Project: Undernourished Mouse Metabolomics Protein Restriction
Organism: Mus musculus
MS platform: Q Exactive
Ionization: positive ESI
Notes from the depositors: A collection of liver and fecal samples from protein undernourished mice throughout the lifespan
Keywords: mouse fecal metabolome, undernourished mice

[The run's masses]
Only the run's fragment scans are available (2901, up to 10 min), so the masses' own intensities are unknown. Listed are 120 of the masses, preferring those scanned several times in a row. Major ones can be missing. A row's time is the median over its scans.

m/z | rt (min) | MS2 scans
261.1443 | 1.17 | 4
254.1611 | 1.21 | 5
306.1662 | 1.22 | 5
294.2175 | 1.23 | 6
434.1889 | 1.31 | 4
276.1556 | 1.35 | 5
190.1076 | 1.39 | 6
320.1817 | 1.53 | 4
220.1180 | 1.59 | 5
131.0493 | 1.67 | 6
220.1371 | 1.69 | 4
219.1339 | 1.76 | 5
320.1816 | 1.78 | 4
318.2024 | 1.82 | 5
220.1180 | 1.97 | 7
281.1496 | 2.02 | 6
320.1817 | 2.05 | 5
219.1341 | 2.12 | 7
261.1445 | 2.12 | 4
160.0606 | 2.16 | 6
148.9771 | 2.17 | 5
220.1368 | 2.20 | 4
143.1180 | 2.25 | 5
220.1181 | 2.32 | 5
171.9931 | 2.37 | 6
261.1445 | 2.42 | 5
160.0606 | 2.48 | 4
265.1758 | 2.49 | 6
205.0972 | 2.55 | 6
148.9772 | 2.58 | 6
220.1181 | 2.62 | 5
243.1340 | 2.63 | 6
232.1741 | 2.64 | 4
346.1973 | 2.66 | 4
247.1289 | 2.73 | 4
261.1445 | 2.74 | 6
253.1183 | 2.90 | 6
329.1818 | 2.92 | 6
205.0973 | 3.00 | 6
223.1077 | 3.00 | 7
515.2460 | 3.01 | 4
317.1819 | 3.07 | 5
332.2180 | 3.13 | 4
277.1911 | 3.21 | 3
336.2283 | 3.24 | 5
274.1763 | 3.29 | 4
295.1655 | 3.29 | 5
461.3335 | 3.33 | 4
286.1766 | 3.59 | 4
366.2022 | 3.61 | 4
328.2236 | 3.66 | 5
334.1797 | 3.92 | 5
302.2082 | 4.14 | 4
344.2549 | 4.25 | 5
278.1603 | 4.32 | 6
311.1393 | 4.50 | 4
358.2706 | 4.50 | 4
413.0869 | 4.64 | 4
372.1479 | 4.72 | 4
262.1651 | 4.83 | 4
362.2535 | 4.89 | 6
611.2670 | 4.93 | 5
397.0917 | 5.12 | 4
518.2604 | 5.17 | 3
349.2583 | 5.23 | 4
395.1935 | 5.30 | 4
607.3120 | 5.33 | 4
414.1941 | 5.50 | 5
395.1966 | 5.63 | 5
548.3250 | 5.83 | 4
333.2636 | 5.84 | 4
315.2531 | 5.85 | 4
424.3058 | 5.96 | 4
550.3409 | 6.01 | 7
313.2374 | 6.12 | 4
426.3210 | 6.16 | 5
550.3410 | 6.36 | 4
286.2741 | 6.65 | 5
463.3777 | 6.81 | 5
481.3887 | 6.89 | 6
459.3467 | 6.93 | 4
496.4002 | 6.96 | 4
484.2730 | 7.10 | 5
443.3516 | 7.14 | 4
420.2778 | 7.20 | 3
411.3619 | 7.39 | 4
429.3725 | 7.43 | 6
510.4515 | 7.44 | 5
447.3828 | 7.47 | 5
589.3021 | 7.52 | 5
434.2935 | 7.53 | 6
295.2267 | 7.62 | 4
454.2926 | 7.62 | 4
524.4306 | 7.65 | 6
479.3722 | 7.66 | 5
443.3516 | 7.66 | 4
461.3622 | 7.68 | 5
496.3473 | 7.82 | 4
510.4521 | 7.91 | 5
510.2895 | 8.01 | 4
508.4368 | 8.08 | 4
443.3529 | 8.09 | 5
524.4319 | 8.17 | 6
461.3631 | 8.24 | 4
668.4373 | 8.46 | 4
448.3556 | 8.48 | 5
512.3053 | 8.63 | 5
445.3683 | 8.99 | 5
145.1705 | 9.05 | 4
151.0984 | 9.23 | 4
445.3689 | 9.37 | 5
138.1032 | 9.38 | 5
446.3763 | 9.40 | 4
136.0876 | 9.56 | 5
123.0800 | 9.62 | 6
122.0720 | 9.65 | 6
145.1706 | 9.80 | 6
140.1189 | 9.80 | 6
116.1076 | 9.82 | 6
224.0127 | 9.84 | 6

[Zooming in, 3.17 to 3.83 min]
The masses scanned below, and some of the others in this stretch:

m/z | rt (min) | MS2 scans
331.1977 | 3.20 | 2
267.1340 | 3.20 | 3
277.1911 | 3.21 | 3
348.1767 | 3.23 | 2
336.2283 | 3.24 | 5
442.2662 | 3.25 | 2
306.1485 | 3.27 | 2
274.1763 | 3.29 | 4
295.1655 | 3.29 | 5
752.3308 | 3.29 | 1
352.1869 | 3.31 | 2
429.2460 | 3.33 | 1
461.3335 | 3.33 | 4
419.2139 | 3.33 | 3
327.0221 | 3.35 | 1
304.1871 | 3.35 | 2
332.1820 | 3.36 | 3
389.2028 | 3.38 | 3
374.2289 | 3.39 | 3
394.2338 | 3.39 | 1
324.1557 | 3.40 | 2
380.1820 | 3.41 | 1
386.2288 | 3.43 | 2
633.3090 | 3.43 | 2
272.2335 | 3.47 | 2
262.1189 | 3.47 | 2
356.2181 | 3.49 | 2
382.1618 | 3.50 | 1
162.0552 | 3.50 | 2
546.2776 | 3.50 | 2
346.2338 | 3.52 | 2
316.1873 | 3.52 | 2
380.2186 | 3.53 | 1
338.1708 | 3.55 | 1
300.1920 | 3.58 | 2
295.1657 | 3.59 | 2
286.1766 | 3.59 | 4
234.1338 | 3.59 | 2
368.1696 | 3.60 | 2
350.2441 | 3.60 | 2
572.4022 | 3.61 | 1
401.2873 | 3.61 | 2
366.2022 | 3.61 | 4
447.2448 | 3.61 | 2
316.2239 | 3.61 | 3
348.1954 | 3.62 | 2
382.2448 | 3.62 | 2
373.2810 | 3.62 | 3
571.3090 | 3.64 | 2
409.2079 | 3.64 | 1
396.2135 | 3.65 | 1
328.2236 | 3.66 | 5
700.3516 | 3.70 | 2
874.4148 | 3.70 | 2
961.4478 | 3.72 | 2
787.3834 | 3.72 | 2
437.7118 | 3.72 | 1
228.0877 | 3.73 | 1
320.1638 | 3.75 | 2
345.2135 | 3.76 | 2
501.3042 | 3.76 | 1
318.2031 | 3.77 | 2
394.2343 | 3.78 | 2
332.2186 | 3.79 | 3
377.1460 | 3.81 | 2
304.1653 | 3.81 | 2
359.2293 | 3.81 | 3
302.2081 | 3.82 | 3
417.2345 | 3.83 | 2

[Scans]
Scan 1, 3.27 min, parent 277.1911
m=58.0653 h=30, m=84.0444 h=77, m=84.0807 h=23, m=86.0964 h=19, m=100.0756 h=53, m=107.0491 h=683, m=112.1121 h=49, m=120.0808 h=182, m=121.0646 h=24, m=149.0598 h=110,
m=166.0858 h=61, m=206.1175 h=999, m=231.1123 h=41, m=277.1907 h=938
C16H25N2O2+; most likely C16H24N2O2 as [M+H]+. No structure assigned.
Peak assignments:
m/z 84.0444 C4H6NO+ loss of C12H19NO
m/z 100.0756 C5H10NO+ loss of C11H15NO
m/z 107.0491 C7H7O+ loss of C9H18N2O
m/z 112.1121 C7H14N+ loss of C9H11NO2
m/z 120.0808 C8H10N+ loss of C8H15NO2
m/z 149.0598 C9H9O2+ loss of C7H16N2
m/z 166.0858 C9H12NO2+ loss of C7H13N
m/z 206.1175 C12H16NO2+ loss of C4H9N
m/z 277.1907 C16H25N2O2+ precursor
Candidates for C16H24N2O2 [M+H]+, with the chance of each:
O=C(CCc1ccc(O)cc1)NCCCN1CCCC1 (in silico) 0.21
other 0.79

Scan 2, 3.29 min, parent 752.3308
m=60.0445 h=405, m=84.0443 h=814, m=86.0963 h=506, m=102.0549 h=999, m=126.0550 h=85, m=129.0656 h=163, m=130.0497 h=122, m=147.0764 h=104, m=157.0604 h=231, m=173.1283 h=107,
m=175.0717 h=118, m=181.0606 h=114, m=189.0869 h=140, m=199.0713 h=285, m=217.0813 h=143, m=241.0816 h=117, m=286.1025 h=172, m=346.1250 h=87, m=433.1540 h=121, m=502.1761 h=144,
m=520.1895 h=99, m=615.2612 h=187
Tentative composition C29H50N7O16+.
Peak assignments:
m/z 60.0445 C2H6NO+
m/z 84.0443 C4H6NO+
m/z 86.0963 C5H12N+
m/z 102.0549 C4H8NO2+
m/z 126.0550 C6H8NO2+
m/z 129.0656 C5H9N2O2+
m/z 130.0497 C5H8NO3+
m/z 147.0764 C5H11N2O3+
m/z 157.0604 C6H9N2O3+
m/z 173.1283 C8H17N2O2+
m/z 181.0606 C8H9N2O3+
m/z 189.0869 C7H13N2O4+
m/z 199.0713 C8H11N2O4+
m/z 217.0813 C8H13N2O5+
m/z 241.0816 C10H13N2O5+
m/z 286.1025 C11H16N3O6+
m/z 520.1895 C19H30N5O12+

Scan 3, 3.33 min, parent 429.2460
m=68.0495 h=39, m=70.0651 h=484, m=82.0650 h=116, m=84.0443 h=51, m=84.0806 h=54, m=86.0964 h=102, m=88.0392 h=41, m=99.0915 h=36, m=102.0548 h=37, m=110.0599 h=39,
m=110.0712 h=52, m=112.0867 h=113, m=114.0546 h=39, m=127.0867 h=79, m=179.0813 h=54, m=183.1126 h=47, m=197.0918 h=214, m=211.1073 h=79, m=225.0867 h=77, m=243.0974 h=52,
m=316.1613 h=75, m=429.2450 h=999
Tentative formulas, best first: C18H33N6O6+ 0.54. If right, neutral C18H32N6O6, [M+H]+. Assuming C18H33N6O6+: peaks explained: 316.1613 C12H22N5O5+, 243.0974 C10H15N2O5+, 225.0867 C10H13N2O4+, 211.1073 C10H15N2O3+, 197.0918 C9H13N2O3+, 183.1126 C9H15N2O2+, 179.0813 C9H11N2O2+, 127.0867 C6H11N2O+, 114.0546 C5H8NO2+, 112.0867 C5H10N3+, 110.0712 C5H8N3+, 110.0599 C6H8NO+, 102.0548 C4H8NO2+, 99.0915 C5H11N2+, 88.0392 C3H6NO2+, 86.0964 C5H12N+, 84.0806 C5H10N+, 84.0443 C4H6NO+, 82.0650 C5H8N+, 70.0651 C4H8N+, 68.0495 C4H6N+.

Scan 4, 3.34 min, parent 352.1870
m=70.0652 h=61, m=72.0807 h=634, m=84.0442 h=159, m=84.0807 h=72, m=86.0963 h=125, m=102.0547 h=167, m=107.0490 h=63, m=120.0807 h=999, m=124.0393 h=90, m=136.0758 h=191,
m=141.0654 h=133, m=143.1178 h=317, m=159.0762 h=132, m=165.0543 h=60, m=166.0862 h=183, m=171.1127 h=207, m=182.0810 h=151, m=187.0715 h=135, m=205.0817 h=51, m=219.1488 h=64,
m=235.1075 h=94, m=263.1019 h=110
[M+H]+ of C17H25N3O5; a weak lead is Val-Ala-Tyr, CC(NC(=O)C(N)C(C)C)C(=O)NC(Cc1ccc(O)cc1)C(=O)O or something close to it.
Peak assignments:
m/z 70.0652 C4H8N+
m/z 72.0807 C4H10N+
m/z 84.0442 C4H6NO+
m/z 84.0807 C5H10N+
m/z 86.0963 C5H12N+
m/z 102.0547 C4H8NO2+
m/z 107.0490 C7H7O+
m/z 120.0807 C8H10N+
m/z 124.0393 C6H6NO2+
m/z 136.0758 C8H10NO+
m/z 141.0654 C6H9N2O2+
m/z 143.1178 C7H15N2O+
m/z 159.0762 C6H11N2O3+ loss of C11H15NO2
m/z 165.0543 C9H9O3+ loss of C8H17N3O2
m/z 166.0862 C9H12NO2+ loss of C8H14N2O3
m/z 171.1127 C8H15N2O2+ loss of C9H11NO3
m/z 182.0810 C9H12NO3+ loss of C8H14N2O2
m/z 187.0715 C7H11N2O4+ loss of C10H15NO
m/z 205.0817 C7H13N2O5+ loss of C10H13N
m/z 219.1488 C13H19N2O+ loss of C4H7NO4
m/z 235.1075 C12H15N2O3+ loss of C5H11NO2
m/z 263.1019 C13H15N2O4+ loss of C4H11NO
Candidates for C17H25N3O5 [M+H]+, with the chance of each:
Val-Ala-Tyr, CC(NC(=O)C(N)C(C)C)C(=O)NC(Cc1ccc(O)cc1)C(=O)O 0.36
Ala-Val-Tyr, CC(N)C(=O)NC(C(=O)NC(Cc1ccc(O)cc1)C(=O)O)C(C)C 0.03
other 0.61

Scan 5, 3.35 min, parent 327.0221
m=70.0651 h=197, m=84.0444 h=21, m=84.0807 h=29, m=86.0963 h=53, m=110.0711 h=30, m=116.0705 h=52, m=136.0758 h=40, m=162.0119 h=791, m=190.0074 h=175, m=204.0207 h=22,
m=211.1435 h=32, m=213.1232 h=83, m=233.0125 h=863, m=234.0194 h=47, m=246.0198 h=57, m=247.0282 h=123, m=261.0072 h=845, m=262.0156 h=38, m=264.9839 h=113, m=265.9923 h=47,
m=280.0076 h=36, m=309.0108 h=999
[M+H]+ of C11H10N4O4S2; best candidate, uncertain: Hirudonucleodisulfide b, CSc1c(C(O)CO)sc2nc3[nH]c(=O)[nH]c(=O)c3nc12. Likely class: Pteridines and derivatives.
Peak assignments:
m/z 162.0119 C7H4N3S+ loss of C4H7NO4S
m/z 233.0125 C9H5N4O2S+ loss of C2H6O2S
m/z 247.0282 C10H7N4O2S+ loss of CH4O2S
m/z 264.9839 C9H5N4O2S2+ loss of C2H6O2
m/z 309.0108 C11H9N4O3S2+ loss of H2O
Candidates for C11H10N4O4S2 [M+H]+, with the chance of each:
Hirudonucleodisulfide b, CSc1c(C(O)CO)sc2nc3[nH]c(=O)[nH]c(=O)c3nc12 0.67
other 0.33

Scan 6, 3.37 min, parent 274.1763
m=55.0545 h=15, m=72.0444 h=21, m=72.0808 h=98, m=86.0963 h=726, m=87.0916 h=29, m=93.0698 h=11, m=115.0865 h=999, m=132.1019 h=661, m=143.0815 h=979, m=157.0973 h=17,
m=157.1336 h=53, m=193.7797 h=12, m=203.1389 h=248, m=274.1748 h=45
C12H24N3O4+; most likely C12H23N3O4 as [M+H]+. No structure assigned.
Peak assignments:
m/z 72.0808 C4H10N+
m/z 86.0963 C5H12N+ loss of C7H12N2O4
m/z 115.0865 C5H11N2O+ loss of C7H13NO3
m/z 132.1019 C6H14NO2+ loss of C6H10N2O2
m/z 143.0815 C6H11N2O2+ loss of C6H13NO2
m/z 157.1336 C8H17N2O+ loss of C4H7NO3
m/z 203.1389 C9H19N2O3+ loss of C3H5NO
m/z 274.1748 C12H24N3O4+ precursor
Candidates for C12H23N3O4 [M+H]+, with the chance of each:
Ala-Ala-Leu, CC(C)CC(NC(=O)C(C)NC(=O)C(C)N)C(=O)O 0.19
Ala-Ala-Ile, CCC(C)C(NC(=O)C(C)NC(=O)C(C)N)C(=O)O 0.14
other 0.67

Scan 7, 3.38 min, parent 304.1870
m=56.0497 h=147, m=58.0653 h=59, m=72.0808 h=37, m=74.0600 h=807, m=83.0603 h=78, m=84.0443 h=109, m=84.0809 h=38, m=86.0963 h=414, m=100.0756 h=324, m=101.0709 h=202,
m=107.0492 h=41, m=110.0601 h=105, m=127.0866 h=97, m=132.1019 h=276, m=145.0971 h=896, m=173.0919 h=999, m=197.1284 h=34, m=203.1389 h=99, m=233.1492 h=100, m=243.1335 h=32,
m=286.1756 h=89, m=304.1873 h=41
C13H26N3O5+; most likely C13H25N3O5 as [M+H]+. No structure assigned. Likely class: Polypeptides.
Peak assignments:
m/z 56.0497 C3H6N+
m/z 58.0653 C3H8N+
m/z 74.0600 C3H8NO+
m/z 83.0603 C4H7N2+
m/z 84.0443 C4H6NO+
m/z 86.0963 C5H12N+
m/z 100.0756 C5H10NO+
m/z 101.0709 C4H9N2O+
m/z 107.0492 C7H7O+
m/z 110.0601 C6H8NO+ loss of C7H18N2O4
m/z 127.0866 C6H11N2O+ loss of C7H15NO4
m/z 132.1019 C6H14NO2+ loss of C7H12N2O3
m/z 145.0971 C6H13N2O2+ loss of C7H13NO3
m/z 173.0919 C7H13N2O3+ loss of C6H13NO2
m/z 203.1389 C9H19N2O3+ loss of C4H7NO2
m/z 233.1492 C10H21N2O4+ loss of C3H5NO
m/z 286.1756 C13H24N3O4+ loss of H2O
m/z 304.1873 C13H26N3O5+ precursor
Candidates for C13H25N3O5 [M+H]+, with the chance of each:
Ala-Thr-Leu, CC(C)CC(NC(=O)C(NC(=O)C(C)N)C(C)O)C(=O)O 0.11
Thr-Ala-Leu, CC(C)CC(NC(=O)C(C)NC(=O)C(N)C(C)O)C(=O)O 0.06
Ala-Thr-Ile, CCC(C)C(NC(=O)C(NC(=O)C(C)N)C(C)O)C(=O)O 0.04
other 0.79

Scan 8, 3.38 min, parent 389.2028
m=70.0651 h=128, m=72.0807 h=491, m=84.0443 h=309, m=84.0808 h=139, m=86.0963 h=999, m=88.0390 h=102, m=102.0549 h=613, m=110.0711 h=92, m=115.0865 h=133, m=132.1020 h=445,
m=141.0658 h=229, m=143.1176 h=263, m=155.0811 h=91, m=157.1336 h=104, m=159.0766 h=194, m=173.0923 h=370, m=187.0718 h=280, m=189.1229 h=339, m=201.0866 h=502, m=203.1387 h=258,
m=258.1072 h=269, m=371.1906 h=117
C16H29N4O7+; most likely C16H28N4O7 as [M+H]+. No structure assigned.
Peak assignments:
m/z 70.0651 C4H8N+
m/z 72.0807 C4H10N+
m/z 84.0443 C4H6NO+
m/z 84.0808 C5H10N+
m/z 86.0963 C5H12N+
m/z 88.0390 C3H6NO2+
m/z 102.0549 C4H8NO2+
m/z 110.0711 C5H8N3+
m/z 115.0865 C5H11N2O+
m/z 132.1020 C6H14NO2+
m/z 141.0658 C6H9N2O2+
m/z 143.1176 C7H15N2O+
m/z 155.0811 C7H11N2O2+
m/z 157.1336 C8H17N2O+
m/z 159.0766 C6H11N2O3+
m/z 173.0923 C7H13N2O3+
m/z 187.0718 C7H11N2O4+
m/z 189.1229 C8H17N2O3+
m/z 201.0866 C8H13N2O4+ loss of C8H16N2O3
m/z 203.1387 C9H19N2O3+ loss of C7H10N2O4
m/z 258.1072 C10H16N3O5+ loss of C6H13NO2
m/z 371.1906 C16H27N4O6+ loss of H2O

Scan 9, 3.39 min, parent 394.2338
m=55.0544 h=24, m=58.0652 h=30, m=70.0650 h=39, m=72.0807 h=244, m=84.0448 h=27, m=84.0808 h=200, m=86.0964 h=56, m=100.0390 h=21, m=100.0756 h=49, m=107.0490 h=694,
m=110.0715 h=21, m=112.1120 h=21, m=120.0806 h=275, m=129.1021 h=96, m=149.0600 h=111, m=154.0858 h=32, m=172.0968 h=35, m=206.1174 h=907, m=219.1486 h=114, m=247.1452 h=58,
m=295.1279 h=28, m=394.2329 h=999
C20H32N3O5+; most likely C20H31N3O5 as [M+H]+. No structure assigned. Likely class: Phenols.
Peak assignments:
m/z 70.0650 C4H8N+
m/z 72.0807 C4H10N+
m/z 84.0808 C5H10N+
m/z 86.0964 C5H12N+
m/z 100.0756 C5H10NO+
m/z 107.0490 C7H7O+
m/z 120.0806 C8H10N+
m/z 129.1021 C6H13N2O+
m/z 149.0600 C9H9O2+
m/z 206.1174 C12H16NO2+ loss of C8H16N2O3
m/z 219.1486 C13H19N2O+ loss of C7H13NO4
m/z 394.2329 C20H32N3O5+ precursor
Candidates for C20H31N3O5 [M+H]+, with the chance of each:
O=C(O)CCC(=O)NCCCCNCCCNC(=O)CCc1ccc(O)cc1 (in silico) 0.21
other 0.79

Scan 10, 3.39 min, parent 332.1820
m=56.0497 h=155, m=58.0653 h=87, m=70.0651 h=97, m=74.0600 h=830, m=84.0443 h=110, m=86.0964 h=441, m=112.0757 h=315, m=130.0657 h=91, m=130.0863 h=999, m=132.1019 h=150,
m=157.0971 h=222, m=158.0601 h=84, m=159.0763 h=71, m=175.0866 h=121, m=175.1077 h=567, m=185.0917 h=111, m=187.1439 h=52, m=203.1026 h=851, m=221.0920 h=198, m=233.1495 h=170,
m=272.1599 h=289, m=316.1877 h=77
Ion formula C14H26N3O6+; adduct and structure open. Likely class: Carboxylic acids and derivatives.
Peak assignments:
m/z 56.0497 C3H6N+
m/z 58.0653 C3H8N+
m/z 70.0651 C4H8N+
m/z 74.0600 C3H8NO+
m/z 84.0443 C4H6NO+
m/z 86.0964 C5H12N+
m/z 112.0757 C6H10NO+
m/z 130.0657 C9H8N+
m/z 130.0863 C6H12NO2+
m/z 132.1019 C6H14NO2+
m/z 157.0971 C7H13N2O2+ loss of C7H13NO4
m/z 158.0601 C10H8NO+
m/z 159.0763 C6H11N2O3+ loss of C8H15NO3
m/z 175.0866 C10H11N2O+
m/z 175.1077 C7H15N2O3+ loss of C7H11NO3
m/z 185.0917 C8H13N2O3+ loss of C6H13NO3
m/z 187.1439 C9H19N2O2+ loss of C5H7NO4
m/z 203.1026 C8H15N2O4+ loss of C6H11NO2
m/z 221.0920 C11H13N2O3+
m/z 233.1495 C10H21N2O4+ loss of C4H5NO2
m/z 272.1599 C12H22N3O4+ loss of C2H4O2

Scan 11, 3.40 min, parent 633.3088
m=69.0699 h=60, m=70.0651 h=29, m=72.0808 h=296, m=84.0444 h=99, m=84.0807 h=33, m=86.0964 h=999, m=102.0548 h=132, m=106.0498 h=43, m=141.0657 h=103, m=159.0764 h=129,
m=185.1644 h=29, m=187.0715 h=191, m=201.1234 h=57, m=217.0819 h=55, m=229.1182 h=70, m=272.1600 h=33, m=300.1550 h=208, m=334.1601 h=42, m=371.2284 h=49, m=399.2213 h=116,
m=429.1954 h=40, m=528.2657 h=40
C26H45N6O12+; most likely C26H44N6O12 as [M+H]+. No structure assigned. Likely class: Carboxylic acids and derivatives.
Peak assignments:
m/z 69.0699 C5H9+
m/z 72.0808 C4H10N+
m/z 84.0444 C4H6NO+
m/z 86.0964 C5H12N+
m/z 102.0548 C4H8NO2+
m/z 106.0498 C3H8NO3+
m/z 141.0657 C6H9N2O2+
m/z 159.0764 C6H11N2O3+
m/z 187.0715 C7H11N2O4+
m/z 201.1234 C9H17N2O3+
m/z 217.0819 C8H13N2O5+
m/z 229.1182 C10H17N2O4+
m/z 300.1550 C13H22N3O5+
m/z 528.2657 C23H38N5O9+ loss of C3H7NO3
Candidates for C26H44N6O12 [M+H]+, with the chance of each:
CCC(C)C(NC(=O)C(CCC(=O)O)NC(=O)CN)C(=O)NC(C(=O)NC(CCC(=O)O)C(=O)NC(CO)C(=O)O)C(C)C (in silico) 0.15
other 0.85

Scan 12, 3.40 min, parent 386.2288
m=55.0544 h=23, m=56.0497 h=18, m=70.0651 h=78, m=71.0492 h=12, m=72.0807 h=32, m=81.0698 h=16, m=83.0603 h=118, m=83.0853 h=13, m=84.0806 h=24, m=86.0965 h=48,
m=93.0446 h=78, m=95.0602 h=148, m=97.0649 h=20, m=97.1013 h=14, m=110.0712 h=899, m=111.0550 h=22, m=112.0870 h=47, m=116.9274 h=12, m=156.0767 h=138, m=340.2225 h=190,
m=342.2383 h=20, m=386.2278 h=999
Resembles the [M+H]+ spectrum of a known compound (CCCCCC(C)NC(Cc1cnc[nH]1)C(=O)O, m/z 254.1863); the precursor differs by +C5H8O4. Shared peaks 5, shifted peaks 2. Ion C18H32N3O6+, neutral C18H31N3O6. The formula is firmer than the structure.
Peak assignments:
m/z 83.0603 C4H7N2+
m/z 93.0446 C5H5N2+
m/z 95.0602 C5H7N2+
m/z 110.0712 C5H8N3+
m/z 112.0870 C5H10N3+
m/z 156.0767 C6H10N3O2+
m/z 340.2225 C17H30N3O4+ loss of CH2O2
m/z 342.2383 C17H32N3O4+ loss of CO2
m/z 386.2278 C18H32N3O6+ precursor

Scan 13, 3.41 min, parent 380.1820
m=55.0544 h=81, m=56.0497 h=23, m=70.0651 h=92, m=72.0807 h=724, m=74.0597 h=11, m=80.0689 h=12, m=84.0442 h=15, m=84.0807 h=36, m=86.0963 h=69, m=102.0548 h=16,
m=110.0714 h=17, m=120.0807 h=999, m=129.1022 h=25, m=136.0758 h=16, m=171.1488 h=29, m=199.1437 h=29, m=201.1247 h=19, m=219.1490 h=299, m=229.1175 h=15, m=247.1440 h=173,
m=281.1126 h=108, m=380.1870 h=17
[M+H]+ of C18H25N3O6; a weak lead is Val-Phe-Asp, CC(C)C(N)C(=O)NC(Cc1ccccc1)C(=O)NC(CC(=O)O)C(=O)O or something close to it. Likely class: Polypeptides.
Peak assignments:
m/z 55.0544 C4H7+
m/z 70.0651 C4H8N+
m/z 72.0807 C4H10N+
m/z 86.0963 C5H12N+
m/z 120.0807 C8H10N+
m/z 219.1490 C13H19N2O+ loss of C5H7NO5
m/z 247.1440 C14H19N2O2+ loss of C4H7NO4
m/z 281.1126 C13H17N2O5+ loss of C5H9NO

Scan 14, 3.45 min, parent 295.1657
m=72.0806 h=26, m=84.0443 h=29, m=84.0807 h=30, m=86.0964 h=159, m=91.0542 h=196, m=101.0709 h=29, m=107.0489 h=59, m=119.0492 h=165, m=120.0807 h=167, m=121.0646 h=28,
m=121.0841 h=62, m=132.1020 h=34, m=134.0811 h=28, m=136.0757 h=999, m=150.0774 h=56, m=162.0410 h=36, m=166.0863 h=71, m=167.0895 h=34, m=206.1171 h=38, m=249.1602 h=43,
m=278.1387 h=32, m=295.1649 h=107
C15H22N2O4, [M+H]+: H-Tyr-Leu-OH or an isomer (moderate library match). CC(C)CC(NC(=O)C(N)Cc1ccc(O)cc1)C(=O)O. Compound class: Carboxylic acids and derivatives.
Peak assignments:
m/z 72.0806 C4H10N+
m/z 84.0443 C4H6NO+
m/z 84.0807 C5H10N+
m/z 86.0964 C5H12N+
m/z 91.0542 C7H7+
m/z 119.0492 C8H7O+ loss of C7H16N2O3
m/z 120.0807 C8H10N+ loss of C7H13NO4
m/z 121.0646 C8H9O+ loss of C7H14N2O3
m/z 132.1020 C6H14NO2+ loss of C9H9NO2
m/z 136.0757 C8H10NO+ loss of C7H13NO3
m/z 166.0863 C9H12NO2+ loss of C6H11NO2
m/z 249.1602 C14H21N2O2+ loss of CH2O2
m/z 278.1387 C15H20NO4+ loss of NH3
m/z 295.1649 C15H23N2O4+ precursor

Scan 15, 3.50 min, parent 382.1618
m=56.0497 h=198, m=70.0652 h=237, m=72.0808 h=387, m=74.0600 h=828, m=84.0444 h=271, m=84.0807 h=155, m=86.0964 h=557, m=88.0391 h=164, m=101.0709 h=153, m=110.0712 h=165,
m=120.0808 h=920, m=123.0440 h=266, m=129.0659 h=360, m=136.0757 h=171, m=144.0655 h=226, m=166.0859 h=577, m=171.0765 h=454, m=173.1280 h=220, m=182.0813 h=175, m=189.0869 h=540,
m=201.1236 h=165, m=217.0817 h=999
C17H24N3O7+; most likely C17H23N3O7 as [M+H]+. No structure assigned.
Peak assignments:
m/z 56.0497 C3H6N+
m/z 70.0652 C4H8N+
m/z 72.0808 C4H10N+
m/z 74.0600 C3H8NO+
m/z 84.0444 C4H6NO+
m/z 84.0807 C5H10N+
m/z 86.0964 C5H12N+
m/z 88.0391 C3H6NO2+
m/z 101.0709 C4H9N2O+
m/z 110.0712 C5H8N3+
m/z 120.0808 C8H10N+
m/z 123.0440 C7H7O2+
m/z 129.0659 C5H9N2O2+
m/z 136.0757 C8H10NO+
m/z 144.0655 C6H10NO3+
m/z 166.0859 C9H12NO2+
m/z 171.0765 C7H11N2O3+
m/z 173.1280 C8H17N2O2+
m/z 182.0813 C9H12NO3+
m/z 189.0869 C7H13N2O4+ loss of C10H11NO3
m/z 201.1236 C9H17N2O3+ loss of C8H7NO4
m/z 217.0817 C8H13N2O5+ loss of C9H11NO2
Candidates for C17H23N3O7 [M+H]+, with the chance of each:
Thr-Asp-Phe, CC(O)C(N)C(=O)NC(CC(=O)O)C(=O)NC(Cc1ccccc1)C(=O)O 0.11
Asp-Thr-Phe, CC(O)C(NC(=O)C(N)CC(=O)O)C(=O)NC(Cc1ccccc1)C(=O)O 0.07
Glu-Ser-Phe, NC(CCC(=O)O)C(=O)NC(CO)C(=O)NC(Cc1ccccc1)C(=O)O 0.03
other 0.79

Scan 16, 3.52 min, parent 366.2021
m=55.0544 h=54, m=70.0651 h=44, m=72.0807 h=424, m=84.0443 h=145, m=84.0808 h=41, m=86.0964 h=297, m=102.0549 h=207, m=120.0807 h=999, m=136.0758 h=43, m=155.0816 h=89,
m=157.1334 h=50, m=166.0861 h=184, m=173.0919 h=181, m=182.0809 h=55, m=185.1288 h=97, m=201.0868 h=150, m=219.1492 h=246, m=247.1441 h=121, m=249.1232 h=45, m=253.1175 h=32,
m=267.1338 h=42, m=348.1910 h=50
[M+H]+ of C18H27N3O5; a weak lead is Val-Phe-Thr, CC(C)C(N)C(=O)NC(Cc1ccccc1)C(=O)NC(C(=O)O)C(C)O or something close to it. Likely class: Polypeptides.
Peak assignments:
m/z 55.0544 C4H7+
m/z 70.0651 C4H8N+
m/z 72.0807 C4H10N+
m/z 84.0443 C4H6NO+
m/z 84.0808 C5H10N+
m/z 86.0964 C5H12N+
m/z 102.0549 C4H8NO2+
m/z 120.0807 C8H10N+
m/z 136.0758 C8H10NO+
m/z 155.0816 C7H11N2O2+
m/z 157.1334 C8H17N2O+
m/z 166.0861 C9H12NO2+
m/z 173.0919 C7H13N2O3+ loss of C11H15NO2
m/z 182.0809 C9H12NO3+ loss of C9H16N2O2
m/z 185.1288 C9H17N2O2+ loss of C9H11NO3
m/z 201.0868 C8H13N2O4+ loss of C10H15NO
m/z 219.1492 C13H19N2O+ loss of C5H9NO4
m/z 247.1441 C14H19N2O2+ loss of C4H9NO3
m/z 249.1232 C13H17N2O3+ loss of C5H11NO2
m/z 267.1338 C13H19N2O4+ loss of C5H9NO
m/z 348.1910 C18H26N3O4+ loss of H2O

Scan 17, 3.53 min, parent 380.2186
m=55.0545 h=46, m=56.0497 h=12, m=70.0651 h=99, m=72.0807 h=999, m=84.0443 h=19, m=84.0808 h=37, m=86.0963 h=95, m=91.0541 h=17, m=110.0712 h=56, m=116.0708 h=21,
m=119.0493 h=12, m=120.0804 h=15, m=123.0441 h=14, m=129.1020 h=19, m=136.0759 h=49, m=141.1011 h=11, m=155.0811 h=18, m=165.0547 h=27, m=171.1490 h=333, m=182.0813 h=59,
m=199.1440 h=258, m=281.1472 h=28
[M+H]+ of C19H29N3O5; probably Val-Val-Tyr, CC(C)C(N)C(=O)NC(C(=O)NC(Cc1ccc(O)cc1)C(=O)O)C(C)C or a near isomer. Likely class: Polypeptides.
Peak assignments:
m/z 55.0545 C4H7+
m/z 70.0651 C4H8N+
m/z 72.0807 C4H10N+
m/z 86.0963 C5H12N+
m/z 110.0712 C5H8N3+
m/z 136.0759 C8H10NO+
m/z 171.1490 C9H19N2O+
m/z 182.0813 C9H12NO3+ loss of C10H18N2O2
m/z 199.1440 C10H19N2O2+ loss of C9H11NO3

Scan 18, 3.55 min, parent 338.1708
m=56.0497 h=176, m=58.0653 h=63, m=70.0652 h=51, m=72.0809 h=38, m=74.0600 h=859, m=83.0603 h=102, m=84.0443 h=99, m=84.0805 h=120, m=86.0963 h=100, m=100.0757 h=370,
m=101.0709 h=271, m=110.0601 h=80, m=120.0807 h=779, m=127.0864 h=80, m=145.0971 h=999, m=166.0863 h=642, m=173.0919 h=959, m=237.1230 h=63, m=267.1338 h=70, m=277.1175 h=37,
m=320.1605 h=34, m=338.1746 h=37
[M+H]+ of C16H23N3O5; a weak lead is Thr-Ala-Phe, CC(NC(=O)C(N)C(C)O)C(=O)NC(Cc1ccccc1)C(=O)O or something close to it.
Peak assignments:
m/z 56.0497 C3H6N+
m/z 58.0653 C3H8N+
m/z 70.0652 C4H8N+
m/z 74.0600 C3H8NO+
m/z 83.0603 C4H7N2+
m/z 84.0443 C4H6NO+
m/z 84.0805 C5H10N+
m/z 86.0963 C5H12N+
m/z 100.0757 C5H10NO+
m/z 101.0709 C4H9N2O+
m/z 110.0601 C6H8NO+
m/z 120.0807 C8H10N+
m/z 127.0864 C6H11N2O+
m/z 145.0971 C6H13N2O2+ loss of C10H11NO3
m/z 166.0863 C9H12NO2+ loss of C7H12N2O3
m/z 173.0919 C7H13N2O3+ loss of C9H11NO2
m/z 237.1230 C12H17N2O3+ loss of C4H7NO2
m/z 267.1338 C13H19N2O4+ loss of C3H5NO
m/z 338.1746 C16H24N3O5+ precursor
Candidates for C16H23N3O5 [M+H]+, with the chance of each:
Thr-Ala-Phe, CC(NC(=O)C(N)C(C)O)C(=O)NC(Cc1ccccc1)C(=O)O 0.27
Ala-Thr-Phe, CC(N)C(=O)NC(C(=O)NC(Cc1ccccc1)C(=O)O)C(C)O 0.05
other 0.68

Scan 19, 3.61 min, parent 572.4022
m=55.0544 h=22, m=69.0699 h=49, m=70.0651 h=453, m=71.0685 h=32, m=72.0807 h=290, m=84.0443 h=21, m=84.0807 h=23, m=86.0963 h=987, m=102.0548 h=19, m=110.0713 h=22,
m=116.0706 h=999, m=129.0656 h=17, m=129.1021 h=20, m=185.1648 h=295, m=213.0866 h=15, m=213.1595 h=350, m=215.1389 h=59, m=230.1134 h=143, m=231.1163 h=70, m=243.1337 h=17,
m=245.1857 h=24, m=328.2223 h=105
Small ions: 116.0706 C5H10NO2+, 86.0963 C5H12N+, 72.0807 C4H10N+, 70.0651 C4H8N+. Commonly read as 86.0963 (leucine or isoleucine immonium), 70.0651 (proline immonium), though other structures fit.

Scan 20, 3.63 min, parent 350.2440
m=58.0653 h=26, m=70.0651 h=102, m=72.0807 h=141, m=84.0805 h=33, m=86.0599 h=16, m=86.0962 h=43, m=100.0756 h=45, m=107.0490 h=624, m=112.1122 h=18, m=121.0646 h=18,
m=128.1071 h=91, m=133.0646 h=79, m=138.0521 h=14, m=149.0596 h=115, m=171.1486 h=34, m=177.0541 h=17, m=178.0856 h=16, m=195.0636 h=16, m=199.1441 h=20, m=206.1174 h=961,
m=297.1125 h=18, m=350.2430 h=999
C19H32N3O3+; most likely C19H31N3O3 as [M+H]+. No structure assigned.
Peak assignments:
m/z 70.0651 C4H8N+
m/z 72.0807 C4H10N+
m/z 86.0962 C5H12N+
m/z 100.0756 C5H10NO+
m/z 107.0490 C7H7O+
m/z 128.1071 C7H14NO+
m/z 133.0646 C9H9O+
m/z 149.0596 C9H9O2+
m/z 206.1174 C12H16NO2+ loss of C7H16N2O
m/z 350.2430 C19H32N3O3+ precursor
Candidates for C19H31N3O3 [M+H]+, with the chance of each:
CCC(=O)NCCCCNCCCNC(=O)CCc1ccc(O)cc1 (in silico) 0.17
other 0.83

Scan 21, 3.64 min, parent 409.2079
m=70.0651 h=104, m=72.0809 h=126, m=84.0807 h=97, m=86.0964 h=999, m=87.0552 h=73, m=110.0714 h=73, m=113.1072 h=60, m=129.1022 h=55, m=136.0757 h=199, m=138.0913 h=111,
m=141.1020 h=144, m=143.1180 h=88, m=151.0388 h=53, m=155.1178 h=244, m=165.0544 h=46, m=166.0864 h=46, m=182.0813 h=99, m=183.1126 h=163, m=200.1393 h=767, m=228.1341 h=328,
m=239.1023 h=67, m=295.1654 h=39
[M+H]+ of C19H28N4O6; a weak lead is Asn-Ile-Tyr, CCC(C)C(NC(=O)C(N)CC(N)=O)C(=O)NC(Cc1ccc(O)cc1)C(=O)O or something close to it. Likely class: Polypeptides.
Peak assignments:
m/z 70.0651 C4H8N+
m/z 72.0809 C4H10N+
m/z 84.0807 C5H10N+
m/z 86.0964 C5H12N+
m/z 87.0552 C3H7N2O+
m/z 110.0714 C5H8N3+
m/z 113.1072 C6H13N2+
m/z 129.1022 C6H13N2O+
m/z 136.0757 C8H10NO+
m/z 138.0913 C8H12NO+
m/z 141.1020 C7H13N2O+
m/z 143.1180 C7H15N2O+
m/z 151.0388 C8H7O3+
m/z 155.1178 C8H15N2O+
m/z 165.0544 C9H9O3+
m/z 166.0864 C9H12NO2+
m/z 182.0813 C9H12NO3+
m/z 183.1126 C9H15N2O2+
m/z 200.1393 C9H18N3O2+
m/z 228.1341 C10H18N3O3+ loss of C9H11NO3
m/z 239.1023 C11H15N2O4+ loss of C8H14N2O2
Candidates for C19H28N4O6 [M+H]+, with the chance of each:
Asn-Ile-Tyr, CCC(C)C(NC(=O)C(N)CC(N)=O)C(=O)NC(Cc1ccc(O)cc1)C(=O)O 0.17
Asn-Leu-Tyr, CC(C)CC(NC(=O)C(N)CC(N)=O)C(=O)NC(Cc1ccc(O)cc1)C(=O)O 0.04
Ile-Asn-Tyr, CCC(C)C(N)C(=O)NC(CC(N)=O)C(=O)NC(Cc1ccc(O)cc1)C(=O)O 0.04
other 0.75

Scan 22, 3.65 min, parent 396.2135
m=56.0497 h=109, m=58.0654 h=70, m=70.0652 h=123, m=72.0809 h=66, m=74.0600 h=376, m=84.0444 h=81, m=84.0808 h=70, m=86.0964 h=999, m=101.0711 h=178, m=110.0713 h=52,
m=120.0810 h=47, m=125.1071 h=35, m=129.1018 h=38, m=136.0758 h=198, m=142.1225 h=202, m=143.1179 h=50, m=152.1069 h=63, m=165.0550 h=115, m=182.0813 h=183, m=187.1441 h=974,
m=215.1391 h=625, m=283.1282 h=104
C19H30N3O6+; most likely C19H29N3O6 as [M+H]+. No structure assigned. Likely class: Polypeptides.
Peak assignments:
m/z 56.0497 C3H6N+
m/z 58.0654 C3H8N+
m/z 70.0652 C4H8N+
m/z 72.0809 C4H10N+
m/z 74.0600 C3H8NO+
m/z 84.0444 C4H6NO+
m/z 84.0808 C5H10N+
m/z 86.0964 C5H12N+
m/z 101.0711 C4H9N2O+
m/z 110.0713 C5H8N3+
m/z 120.0810 C8H10N+
m/z 136.0758 C8H10NO+
m/z 142.1225 C8H16NO+
m/z 143.1179 C7H15N2O+
m/z 152.1069 C9H14NO+
m/z 165.0550 C9H9O3+
m/z 182.0813 C9H12NO3+
m/z 187.1441 C9H19N2O2+
m/z 215.1391 C10H19N2O3+ loss of C9H11NO3
m/z 283.1282 C13H19N2O5+ loss of C6H11NO
Candidates for C19H29N3O6 [M+H]+, with the chance of each:
Thr-Leu-Tyr, CC(C)CC(NC(=O)C(N)C(C)O)C(=O)NC(Cc1ccc(O)cc1)C(=O)O 0.27
Thr-Ile-Tyr, CCC(C)C(NC(=O)C(N)C(C)O)C(=O)NC(Cc1ccc(O)cc1)C(=O)O 0.11
other 0.62

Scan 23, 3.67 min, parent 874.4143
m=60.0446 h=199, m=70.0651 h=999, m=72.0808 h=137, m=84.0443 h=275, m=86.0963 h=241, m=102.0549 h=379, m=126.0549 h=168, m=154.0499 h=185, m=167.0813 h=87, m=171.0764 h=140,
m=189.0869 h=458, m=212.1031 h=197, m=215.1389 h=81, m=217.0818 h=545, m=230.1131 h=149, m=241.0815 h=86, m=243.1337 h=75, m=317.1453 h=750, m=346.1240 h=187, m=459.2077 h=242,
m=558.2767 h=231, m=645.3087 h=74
C36H60N9O16+; most likely C36H59N9O16 as [M+H]+. No structure assigned.
Peak assignments:
m/z 60.0446 C2H6NO+
m/z 70.0651 C4H8N+
m/z 72.0808 C4H10N+
m/z 84.0443 C4H6NO+
m/z 86.0963 C5H12N+
m/z 102.0549 C4H8NO2+
m/z 126.0549 C6H8NO2+
m/z 154.0499 C7H8NO3+
m/z 167.0813 C8H11N2O2+
m/z 171.0764 C7H11N2O3+
m/z 189.0869 C7H13N2O4+
m/z 212.1031 C9H14N3O3+
m/z 215.1389 C10H19N2O3+
m/z 217.0818 C8H13N2O5+
m/z 230.1131 C9H16N3O4+
m/z 241.0815 C10H13N2O5+
m/z 243.1337 C11H19N2O4+

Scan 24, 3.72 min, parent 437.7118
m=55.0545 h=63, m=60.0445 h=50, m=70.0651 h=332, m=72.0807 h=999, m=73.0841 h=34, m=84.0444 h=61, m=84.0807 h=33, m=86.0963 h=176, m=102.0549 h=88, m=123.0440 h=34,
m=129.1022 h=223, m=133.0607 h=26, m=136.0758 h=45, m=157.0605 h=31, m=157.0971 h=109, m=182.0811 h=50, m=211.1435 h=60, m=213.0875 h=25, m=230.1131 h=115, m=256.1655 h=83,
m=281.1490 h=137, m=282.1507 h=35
Small ions: 157.0971 C7H13N2O2+, 129.1022 C6H13N2O+, 102.0549 C4H8NO2+, 86.0963 C5H12N+, 84.0444 C4H6NO+, 72.0807 C4H10N+, 70.0651 C4H8N+, 55.0545 C4H7+. Commonly read as 86.0963 (leucine or isoleucine immonium), 70.0651 (proline immonium), though other structures fit.

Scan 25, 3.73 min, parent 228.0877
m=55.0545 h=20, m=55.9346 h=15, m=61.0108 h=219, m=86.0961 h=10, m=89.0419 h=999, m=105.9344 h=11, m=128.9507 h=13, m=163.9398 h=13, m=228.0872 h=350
Tentative composition C11H18NS2+.
Peak assignments:
m/z 61.0108 C2H5S+ loss of C9H13NS
m/z 89.0419 C4H9S+ loss of C7H9NS
m/z 228.0872 C11H18NS2+ precursor

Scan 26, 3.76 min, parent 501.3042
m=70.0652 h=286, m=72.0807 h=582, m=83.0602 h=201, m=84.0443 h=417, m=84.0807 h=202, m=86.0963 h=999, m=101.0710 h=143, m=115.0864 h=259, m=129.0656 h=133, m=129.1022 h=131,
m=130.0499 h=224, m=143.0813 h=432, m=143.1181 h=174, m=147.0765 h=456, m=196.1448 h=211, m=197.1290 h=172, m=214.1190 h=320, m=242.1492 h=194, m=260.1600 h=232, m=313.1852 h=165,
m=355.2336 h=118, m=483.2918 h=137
Tentative composition C22H41N6O7+. Another ion of the same compound would help confirm this.
Peak assignments:
m/z 70.0652 C4H8N+
m/z 72.0807 C4H10N+
m/z 83.0602 C4H7N2+
m/z 84.0443 C4H6NO+
m/z 84.0807 C5H10N+
m/z 86.0963 C5H12N+
m/z 101.0710 C4H9N2O+
m/z 115.0864 C5H11N2O+
m/z 129.0656 C5H9N2O2+
m/z 129.1022 C6H13N2O+
m/z 130.0499 C5H8NO3+
m/z 143.0813 C6H11N2O2+
m/z 143.1181 C7H15N2O+
m/z 147.0765 C5H11N2O3+
m/z 196.1448 C10H18N3O+
m/z 197.1290 C10H17N2O2+
m/z 214.1190 C9H16N3O3+
m/z 242.1492 C11H20N3O3+
m/z 260.1600 C11H22N3O4+
m/z 355.2336 C17H31N4O4+ loss of C5H10N2O3
m/z 483.2918 C22H39N6O6+ loss of H2O

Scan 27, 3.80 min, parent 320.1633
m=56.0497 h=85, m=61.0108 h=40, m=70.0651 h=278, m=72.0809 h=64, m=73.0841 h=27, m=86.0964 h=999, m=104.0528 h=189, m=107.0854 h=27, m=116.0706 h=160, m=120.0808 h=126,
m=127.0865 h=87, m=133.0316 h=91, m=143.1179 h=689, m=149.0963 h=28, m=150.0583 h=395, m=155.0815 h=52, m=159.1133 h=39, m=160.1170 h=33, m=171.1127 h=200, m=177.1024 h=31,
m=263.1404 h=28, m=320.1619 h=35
Tentative composition C16H22N3O4+.
Peak assignments:
m/z 56.0497 C3H6N+
m/z 70.0651 C4H8N+
m/z 72.0809 C4H10N+
m/z 86.0964 C5H12N+
m/z 116.0706 C5H10NO2+
m/z 120.0808 C8H10N+
m/z 127.0865 C6H11N2O+ loss of C10H11NO3
m/z 143.1179 C7H15N2O+ loss of C9H7NO3
m/z 155.0815 C7H11N2O2+ loss of C9H11NO2
m/z 171.1127 C8H15N2O2+ loss of C8H7NO2
m/z 320.1619 C16H22N3O4+ precursor
Candidates for C16H21N3O4 [M+H]+, with the chance of each:
Pro-Gly-Phe, O=C(CNC(=O)C1CCCN1)NC(Cc1ccccc1)C(=O)O 0.13
Phe-Pro-Gly, NC(Cc1ccccc1)C(=O)N1CCCC1C(=O)NCC(=O)O 0.08
Gly-Pro-Phe, NCC(=O)N1CCCC1C(=O)NC(Cc1ccccc1)C(=O)O 0.06
other 0.73

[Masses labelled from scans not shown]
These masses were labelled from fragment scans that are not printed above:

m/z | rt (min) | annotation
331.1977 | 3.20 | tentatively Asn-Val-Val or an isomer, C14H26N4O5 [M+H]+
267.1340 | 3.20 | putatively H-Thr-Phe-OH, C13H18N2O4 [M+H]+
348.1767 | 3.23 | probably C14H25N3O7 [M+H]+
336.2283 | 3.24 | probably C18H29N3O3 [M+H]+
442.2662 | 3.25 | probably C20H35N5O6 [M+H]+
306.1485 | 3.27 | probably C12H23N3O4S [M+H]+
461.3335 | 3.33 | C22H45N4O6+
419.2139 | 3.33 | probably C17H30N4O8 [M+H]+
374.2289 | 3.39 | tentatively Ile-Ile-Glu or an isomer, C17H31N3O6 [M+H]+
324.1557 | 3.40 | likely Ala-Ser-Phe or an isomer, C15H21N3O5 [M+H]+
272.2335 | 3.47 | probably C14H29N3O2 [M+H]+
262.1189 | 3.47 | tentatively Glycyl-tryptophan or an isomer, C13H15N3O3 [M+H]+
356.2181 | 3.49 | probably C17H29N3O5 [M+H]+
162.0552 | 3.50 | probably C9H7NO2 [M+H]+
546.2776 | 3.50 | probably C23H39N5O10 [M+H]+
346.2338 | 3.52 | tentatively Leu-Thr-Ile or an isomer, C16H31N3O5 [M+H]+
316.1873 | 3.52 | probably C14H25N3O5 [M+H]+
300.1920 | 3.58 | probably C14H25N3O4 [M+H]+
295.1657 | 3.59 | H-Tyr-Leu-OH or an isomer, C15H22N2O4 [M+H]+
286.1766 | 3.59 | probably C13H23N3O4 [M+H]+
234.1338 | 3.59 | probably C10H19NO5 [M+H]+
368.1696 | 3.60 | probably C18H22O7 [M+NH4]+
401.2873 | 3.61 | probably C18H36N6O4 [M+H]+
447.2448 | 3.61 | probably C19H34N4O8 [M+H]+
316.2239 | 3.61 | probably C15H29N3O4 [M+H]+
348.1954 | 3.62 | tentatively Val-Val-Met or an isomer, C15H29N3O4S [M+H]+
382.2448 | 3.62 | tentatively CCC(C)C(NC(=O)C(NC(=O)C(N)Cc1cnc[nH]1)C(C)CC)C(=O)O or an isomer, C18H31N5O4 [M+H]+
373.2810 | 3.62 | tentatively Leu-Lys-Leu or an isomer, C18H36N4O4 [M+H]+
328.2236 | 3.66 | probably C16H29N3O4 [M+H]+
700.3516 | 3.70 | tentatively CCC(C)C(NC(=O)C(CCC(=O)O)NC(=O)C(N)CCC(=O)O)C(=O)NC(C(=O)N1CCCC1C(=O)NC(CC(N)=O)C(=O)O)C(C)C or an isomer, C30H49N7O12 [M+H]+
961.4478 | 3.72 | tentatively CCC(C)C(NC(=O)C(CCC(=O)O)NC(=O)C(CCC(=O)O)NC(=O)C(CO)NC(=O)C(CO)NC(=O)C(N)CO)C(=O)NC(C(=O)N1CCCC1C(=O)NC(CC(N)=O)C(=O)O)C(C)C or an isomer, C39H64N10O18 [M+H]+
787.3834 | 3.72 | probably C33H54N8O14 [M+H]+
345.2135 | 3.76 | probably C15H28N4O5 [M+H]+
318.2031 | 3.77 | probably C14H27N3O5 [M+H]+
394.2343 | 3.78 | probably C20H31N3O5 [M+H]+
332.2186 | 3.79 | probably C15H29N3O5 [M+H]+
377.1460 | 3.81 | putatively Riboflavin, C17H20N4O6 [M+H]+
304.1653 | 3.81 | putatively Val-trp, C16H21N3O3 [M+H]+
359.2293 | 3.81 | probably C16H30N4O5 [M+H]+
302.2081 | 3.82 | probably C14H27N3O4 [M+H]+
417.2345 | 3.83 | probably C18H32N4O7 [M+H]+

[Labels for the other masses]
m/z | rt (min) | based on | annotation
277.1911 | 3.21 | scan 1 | probably C16H24N2O2 [M+H]+
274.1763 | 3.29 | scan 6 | probably C12H23N3O4 [M+H]+
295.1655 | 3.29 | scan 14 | tentatively H-Tyr-Leu-OH or an isomer, C15H22N2O4 [M+H]+
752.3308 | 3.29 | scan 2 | tentatively C29H50N7O16+
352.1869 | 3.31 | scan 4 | tentatively Val-Ala-Tyr or an isomer, C17H25N3O5 [M+H]+
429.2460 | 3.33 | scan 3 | unassigned
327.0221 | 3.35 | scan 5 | tentatively Hirudonucleodisulfide b, C11H10N4O4S2 [M+H]+
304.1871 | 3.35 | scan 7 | probably C13H25N3O5 [M+H]+
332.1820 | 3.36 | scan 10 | C14H26N3O6+
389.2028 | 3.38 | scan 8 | probably C16H28N4O7 [M+H]+
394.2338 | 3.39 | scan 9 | probably C20H31N3O5 [M+H]+
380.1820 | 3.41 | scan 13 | tentatively Val-Phe-Asp or an isomer, C18H25N3O6 [M+H]+
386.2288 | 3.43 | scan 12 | probably C18H31N3O6 [M+H]+
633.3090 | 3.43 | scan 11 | probably C26H44N6O12 [M+H]+
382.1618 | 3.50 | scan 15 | probably C17H23N3O7 [M+H]+
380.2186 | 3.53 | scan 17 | likely Val-Val-Tyr or an isomer, C19H29N3O5 [M+H]+
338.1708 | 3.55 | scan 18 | tentatively Thr-Ala-Phe or an isomer, C16H23N3O5 [M+H]+
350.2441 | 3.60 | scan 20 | probably C19H31N3O3 [M+H]+
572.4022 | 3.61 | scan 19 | unassigned
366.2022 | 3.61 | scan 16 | tentatively Val-Phe-Thr or an isomer, C18H27N3O5 [M+H]+
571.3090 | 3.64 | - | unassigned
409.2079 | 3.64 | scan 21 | tentatively Asn-Ile-Tyr or an isomer, C19H28N4O6 [M+H]+
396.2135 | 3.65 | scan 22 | probably C19H29N3O6 [M+H]+
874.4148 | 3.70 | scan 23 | probably C36H59N9O16 [M+H]+
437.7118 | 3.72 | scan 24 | unassigned
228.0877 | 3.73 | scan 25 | tentatively C11H18NS2+
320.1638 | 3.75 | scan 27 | tentatively C16H22N3O4+
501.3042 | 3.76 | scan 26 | tentatively C22H41N6O7+